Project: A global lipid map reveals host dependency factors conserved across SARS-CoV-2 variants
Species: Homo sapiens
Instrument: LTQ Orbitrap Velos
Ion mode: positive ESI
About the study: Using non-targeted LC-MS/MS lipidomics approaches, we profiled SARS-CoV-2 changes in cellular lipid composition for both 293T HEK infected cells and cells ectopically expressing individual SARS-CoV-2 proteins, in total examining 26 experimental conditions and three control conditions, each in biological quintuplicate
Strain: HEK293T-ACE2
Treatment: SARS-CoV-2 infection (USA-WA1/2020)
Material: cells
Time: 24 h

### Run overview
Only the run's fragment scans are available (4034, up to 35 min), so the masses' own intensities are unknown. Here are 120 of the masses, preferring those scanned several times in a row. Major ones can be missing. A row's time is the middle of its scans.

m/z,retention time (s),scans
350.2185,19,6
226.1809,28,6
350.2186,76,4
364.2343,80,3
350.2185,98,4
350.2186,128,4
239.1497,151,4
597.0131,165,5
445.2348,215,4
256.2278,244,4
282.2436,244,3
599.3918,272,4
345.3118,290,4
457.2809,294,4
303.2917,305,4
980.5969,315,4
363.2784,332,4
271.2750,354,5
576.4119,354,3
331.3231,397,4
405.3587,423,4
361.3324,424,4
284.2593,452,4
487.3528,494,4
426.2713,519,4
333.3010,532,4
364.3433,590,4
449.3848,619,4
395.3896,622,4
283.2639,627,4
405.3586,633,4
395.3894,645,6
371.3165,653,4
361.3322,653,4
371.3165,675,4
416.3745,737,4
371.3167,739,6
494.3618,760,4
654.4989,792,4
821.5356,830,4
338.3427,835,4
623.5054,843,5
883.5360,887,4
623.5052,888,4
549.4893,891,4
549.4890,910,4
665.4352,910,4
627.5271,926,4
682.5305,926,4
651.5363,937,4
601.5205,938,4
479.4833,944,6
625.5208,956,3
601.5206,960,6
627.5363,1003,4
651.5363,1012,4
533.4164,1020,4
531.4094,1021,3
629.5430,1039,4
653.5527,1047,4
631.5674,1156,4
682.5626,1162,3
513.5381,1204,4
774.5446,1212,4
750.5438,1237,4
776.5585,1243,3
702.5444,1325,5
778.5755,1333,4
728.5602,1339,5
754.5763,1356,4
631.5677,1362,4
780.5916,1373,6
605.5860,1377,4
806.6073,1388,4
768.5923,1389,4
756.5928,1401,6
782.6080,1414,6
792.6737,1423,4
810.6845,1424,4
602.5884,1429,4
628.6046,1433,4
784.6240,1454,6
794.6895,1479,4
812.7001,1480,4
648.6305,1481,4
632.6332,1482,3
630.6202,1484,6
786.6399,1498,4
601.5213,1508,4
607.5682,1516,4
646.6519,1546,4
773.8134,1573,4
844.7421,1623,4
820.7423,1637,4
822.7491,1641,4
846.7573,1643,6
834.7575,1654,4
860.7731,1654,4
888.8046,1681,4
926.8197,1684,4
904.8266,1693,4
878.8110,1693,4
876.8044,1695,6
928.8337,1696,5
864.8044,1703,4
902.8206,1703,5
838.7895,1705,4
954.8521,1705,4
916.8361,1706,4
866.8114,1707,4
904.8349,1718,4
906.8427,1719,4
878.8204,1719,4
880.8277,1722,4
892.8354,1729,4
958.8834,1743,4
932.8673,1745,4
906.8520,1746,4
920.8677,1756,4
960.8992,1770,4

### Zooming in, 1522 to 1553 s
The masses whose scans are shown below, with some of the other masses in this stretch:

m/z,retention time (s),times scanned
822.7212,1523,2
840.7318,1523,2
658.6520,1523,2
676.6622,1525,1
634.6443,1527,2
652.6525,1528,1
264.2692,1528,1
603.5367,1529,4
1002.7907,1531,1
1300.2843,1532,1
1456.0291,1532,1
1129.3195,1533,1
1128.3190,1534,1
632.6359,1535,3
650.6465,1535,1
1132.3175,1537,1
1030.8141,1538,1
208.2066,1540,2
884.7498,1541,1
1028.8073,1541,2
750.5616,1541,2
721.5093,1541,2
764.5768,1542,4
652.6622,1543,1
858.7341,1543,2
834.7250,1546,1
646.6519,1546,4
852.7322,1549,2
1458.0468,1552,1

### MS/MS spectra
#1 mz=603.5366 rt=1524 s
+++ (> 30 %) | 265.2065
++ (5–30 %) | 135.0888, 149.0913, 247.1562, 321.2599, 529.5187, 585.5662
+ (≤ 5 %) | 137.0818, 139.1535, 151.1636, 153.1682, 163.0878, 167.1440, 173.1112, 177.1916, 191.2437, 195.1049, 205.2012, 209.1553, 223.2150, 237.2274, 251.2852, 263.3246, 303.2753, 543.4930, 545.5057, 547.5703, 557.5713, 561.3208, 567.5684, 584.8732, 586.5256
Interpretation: Best ion formula, uncertain: C39H71O4+. This scan alone may not settle the call. Some main peaks are unassigned, so the spectrum may be mixed.

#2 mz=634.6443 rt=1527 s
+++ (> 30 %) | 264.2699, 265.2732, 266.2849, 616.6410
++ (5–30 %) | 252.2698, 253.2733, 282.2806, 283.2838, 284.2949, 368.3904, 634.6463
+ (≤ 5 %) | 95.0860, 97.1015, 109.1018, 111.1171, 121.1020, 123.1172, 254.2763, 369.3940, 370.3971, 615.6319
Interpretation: Best ion formula, uncertain: C42H82NO2+. The selected precursor is its M+2 isotope peak.

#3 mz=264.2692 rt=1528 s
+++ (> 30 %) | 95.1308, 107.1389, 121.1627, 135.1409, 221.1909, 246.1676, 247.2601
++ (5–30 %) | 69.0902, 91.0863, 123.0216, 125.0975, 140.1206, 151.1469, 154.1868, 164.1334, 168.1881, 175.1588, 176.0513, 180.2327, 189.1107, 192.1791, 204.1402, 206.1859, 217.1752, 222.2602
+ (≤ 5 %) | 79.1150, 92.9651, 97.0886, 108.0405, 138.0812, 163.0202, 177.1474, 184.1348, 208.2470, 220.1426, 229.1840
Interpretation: Best ion formula, uncertain: C18H34N+. This ion alone may not settle the call. Some main peaks are unassigned, so the spectrum may be mixed.

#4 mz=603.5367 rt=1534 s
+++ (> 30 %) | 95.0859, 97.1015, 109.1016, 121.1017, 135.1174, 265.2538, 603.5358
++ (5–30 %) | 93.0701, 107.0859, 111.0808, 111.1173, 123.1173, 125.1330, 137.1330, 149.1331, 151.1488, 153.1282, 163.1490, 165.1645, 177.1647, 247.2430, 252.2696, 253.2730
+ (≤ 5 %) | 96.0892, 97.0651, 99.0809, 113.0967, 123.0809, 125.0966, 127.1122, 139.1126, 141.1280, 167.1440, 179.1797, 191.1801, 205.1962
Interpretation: C39H71O4+; most likely C39H72O5 as [M+H-H2O]+. No structure assigned. Class: Glycerolipids.
Fragment ions: 93.0701: C7H9+ | 95.0859: C7H11+ | 97.0651: C6H9O+ | 97.1015: C7H13+ | 99.0809: C6H11O+ | 107.0859: C8H11+ | 109.1016: C8H13+ | 111.0808: C7H11O+ | 111.1173: C8H15+ | 113.0967: C7H13O+ | 121.1017: C9H13+ | 123.1173: C9H15+ | 125.0966: C8H13O+ | 125.1330: C9H17+ | 135.1174: C10H15+ | 137.1330: C10H17+ | 139.1126: C9H15O+ | 149.1331: C11H17+ | 151.1488: C11H19+ | 153.1282: C10H17O+ | 163.1490: C12H19+ | 165.1645: C12H21+ | 167.1440: C11H19O+ | 177.1647: C13H21+ | 247.2430: C18H31+ | 265.2538: C18H33O+ | 603.5358: precursor

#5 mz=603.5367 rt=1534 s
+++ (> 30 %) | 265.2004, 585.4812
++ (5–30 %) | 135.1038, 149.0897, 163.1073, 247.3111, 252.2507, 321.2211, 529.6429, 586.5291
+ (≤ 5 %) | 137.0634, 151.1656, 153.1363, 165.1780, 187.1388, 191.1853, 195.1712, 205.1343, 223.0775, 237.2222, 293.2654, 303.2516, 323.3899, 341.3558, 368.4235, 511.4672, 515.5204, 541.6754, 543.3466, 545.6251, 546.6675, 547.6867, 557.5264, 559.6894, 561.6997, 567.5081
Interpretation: Best ion formula, uncertain: C39H71O4+. Some main peaks are unassigned, so the spectrum may be mixed.

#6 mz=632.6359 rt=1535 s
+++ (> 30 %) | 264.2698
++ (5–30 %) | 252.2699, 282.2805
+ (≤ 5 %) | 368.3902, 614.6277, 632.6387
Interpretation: Level 3: Cer 18:1;O2/24:0 | C42H83NO3 | [M+H-H2O]+. Double-bond positions are not determined.
Fragment ions: 252.2699: C17H34N+ | 264.2698: C18H34N+ | 282.2805: C18H36NO+ | 632.6387: precursor

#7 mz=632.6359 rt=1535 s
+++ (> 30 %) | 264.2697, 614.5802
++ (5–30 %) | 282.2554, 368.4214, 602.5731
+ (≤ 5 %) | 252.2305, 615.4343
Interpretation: ceramide; Cer 18:1;O2/24:0; C42H83NO3; [M+H-H2O]+.
Fragment ions: 264.2697: C18H34N+

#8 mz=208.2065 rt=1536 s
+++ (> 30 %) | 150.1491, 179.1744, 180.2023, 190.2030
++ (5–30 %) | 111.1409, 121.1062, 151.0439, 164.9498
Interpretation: Best ion formula, uncertain: C14H26N+. This scan alone may not settle the call. Some main peaks are unassigned, so the spectrum may be mixed.

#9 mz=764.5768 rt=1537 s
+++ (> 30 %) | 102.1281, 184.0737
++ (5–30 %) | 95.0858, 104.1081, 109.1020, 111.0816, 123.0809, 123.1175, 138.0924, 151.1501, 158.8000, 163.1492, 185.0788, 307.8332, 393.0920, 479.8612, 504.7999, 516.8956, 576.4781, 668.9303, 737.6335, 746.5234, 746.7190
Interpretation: Low-mass fragments fit 163.1492 C12H19+, 138.0924 C8H12NO+, 123.1175 C9H15+, 123.0809 C8H11O+, 109.1020 C8H13+, 104.1081 C5H14NO+, 102.1281 C6H16N+, 95.0858 C7H11+. No confident formula. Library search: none.

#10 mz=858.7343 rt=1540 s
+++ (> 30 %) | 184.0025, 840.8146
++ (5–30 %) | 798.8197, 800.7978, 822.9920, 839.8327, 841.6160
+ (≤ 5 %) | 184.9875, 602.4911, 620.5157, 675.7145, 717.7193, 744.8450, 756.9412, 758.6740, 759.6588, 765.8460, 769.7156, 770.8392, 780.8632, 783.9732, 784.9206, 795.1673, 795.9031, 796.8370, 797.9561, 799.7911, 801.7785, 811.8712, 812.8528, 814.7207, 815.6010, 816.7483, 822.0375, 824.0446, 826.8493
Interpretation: Best ion formula, uncertain: C50H101NO7P+. This scan alone may not settle the call.

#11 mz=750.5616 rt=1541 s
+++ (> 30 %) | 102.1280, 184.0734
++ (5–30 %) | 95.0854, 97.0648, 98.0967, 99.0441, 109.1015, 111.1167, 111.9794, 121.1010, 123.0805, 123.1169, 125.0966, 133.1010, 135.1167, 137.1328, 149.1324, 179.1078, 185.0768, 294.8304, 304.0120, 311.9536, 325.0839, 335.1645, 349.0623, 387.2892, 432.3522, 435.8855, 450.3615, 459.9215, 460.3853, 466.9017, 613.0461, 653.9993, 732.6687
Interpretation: Low-mass fragments fit 149.1324 C11H17+, 137.1328 C10H17+, 135.1167 C10H15+, 133.1010 C10H13+, 125.0966 C8H13O+, 123.1169 C9H15+, 121.1010 C9H13+, 111.1167 C8H15+, 109.1015 C8H13+, 102.1280 C6H16N+, 98.0967 C6H12N+, 95.0854 C7H11+. No confident formula. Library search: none.

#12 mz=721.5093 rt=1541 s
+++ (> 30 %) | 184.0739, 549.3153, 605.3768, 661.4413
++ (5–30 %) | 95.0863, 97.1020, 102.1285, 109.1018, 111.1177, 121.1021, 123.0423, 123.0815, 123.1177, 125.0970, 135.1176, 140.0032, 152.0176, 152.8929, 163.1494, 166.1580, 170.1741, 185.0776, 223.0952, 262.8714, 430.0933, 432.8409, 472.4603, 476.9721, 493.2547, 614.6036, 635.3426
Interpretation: Low-mass fragments fit 163.1494 C12H19+, 135.1176 C10H15+, 125.0970 C8H13O+, 123.1177 C9H15+, 123.0815 C8H11O+, 121.1021 C9H13+, 111.1177 C8H15+, 109.1018 C8H13+, 102.1285 C6H16N+, 97.1020 C7H13+, 95.0863 C7H11+. No confident formula. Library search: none.

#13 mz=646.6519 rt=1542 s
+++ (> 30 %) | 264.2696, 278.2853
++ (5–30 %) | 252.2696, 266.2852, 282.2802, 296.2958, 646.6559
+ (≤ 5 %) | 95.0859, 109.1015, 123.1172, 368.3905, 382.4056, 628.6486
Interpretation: [M+H-H2O]+ of Cer 43:1;O2, C43H85NO3 (rule-based lipid annotation).
Fragment ions: 252.2696: C17H34N+ | 264.2696: C18H34N+ | 266.2852: C18H36N+ | 278.2853: C19H36N+ | 282.2802: C18H36NO+ | 296.2958: C19H38NO+ | 646.6559: precursor

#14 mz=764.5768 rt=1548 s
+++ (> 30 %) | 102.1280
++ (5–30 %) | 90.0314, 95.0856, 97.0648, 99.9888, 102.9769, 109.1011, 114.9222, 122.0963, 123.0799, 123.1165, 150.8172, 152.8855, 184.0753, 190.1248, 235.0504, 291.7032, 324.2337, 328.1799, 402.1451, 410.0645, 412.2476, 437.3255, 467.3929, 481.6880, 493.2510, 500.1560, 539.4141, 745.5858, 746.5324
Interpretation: Low-mass fragments fit 122.0963 C8H12N+, 109.1011 C8H13+, 102.1280 C6H16N+, 95.0856 C7H11+. No confident formula. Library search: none.

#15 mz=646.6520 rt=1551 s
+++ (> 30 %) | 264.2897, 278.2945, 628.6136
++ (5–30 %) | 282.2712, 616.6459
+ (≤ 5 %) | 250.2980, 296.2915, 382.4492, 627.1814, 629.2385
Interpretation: Composition C43H84NO2+; not identified further. This scan alone may not settle the call.

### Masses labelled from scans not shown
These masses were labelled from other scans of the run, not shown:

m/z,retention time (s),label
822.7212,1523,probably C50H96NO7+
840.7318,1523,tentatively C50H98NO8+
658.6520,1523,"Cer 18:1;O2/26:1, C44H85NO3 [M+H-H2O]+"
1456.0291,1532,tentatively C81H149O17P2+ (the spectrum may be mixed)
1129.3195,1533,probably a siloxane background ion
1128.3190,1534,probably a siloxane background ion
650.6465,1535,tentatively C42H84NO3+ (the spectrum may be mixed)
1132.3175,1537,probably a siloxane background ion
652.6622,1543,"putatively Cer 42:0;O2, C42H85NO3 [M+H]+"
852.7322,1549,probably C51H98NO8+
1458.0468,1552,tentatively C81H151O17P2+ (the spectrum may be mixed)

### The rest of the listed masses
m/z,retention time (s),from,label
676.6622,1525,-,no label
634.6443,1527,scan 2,perhaps an isotope peak of C42H82NO2+
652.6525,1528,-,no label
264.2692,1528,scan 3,tentatively C18H34N+ (the spectrum may be mixed)
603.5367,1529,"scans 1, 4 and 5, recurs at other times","probably C39H72O5 [M+H-H2O]+ (perhaps background, or a peak's tail)"
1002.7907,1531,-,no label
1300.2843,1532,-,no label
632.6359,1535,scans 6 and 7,"Cer 18:1;O2/24:0, C42H83NO3 [M+H-H2O]+"
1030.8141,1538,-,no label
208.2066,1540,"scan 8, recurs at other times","tentatively C14H26N+ (the spectrum may be mixed) (perhaps background, or a peak's tail)"
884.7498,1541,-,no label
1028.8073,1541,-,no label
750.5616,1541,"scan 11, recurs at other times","no label (perhaps background, or a peak's tail)"
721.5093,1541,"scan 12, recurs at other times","no label (perhaps background, or a peak's tail)"
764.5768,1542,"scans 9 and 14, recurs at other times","no label (perhaps background, or a peak's tail)"
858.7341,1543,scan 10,tentatively C50H101NO7P+
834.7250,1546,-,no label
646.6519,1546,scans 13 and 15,"Cer 43:1;O2, C43H85NO3 [M+H-H2O]+"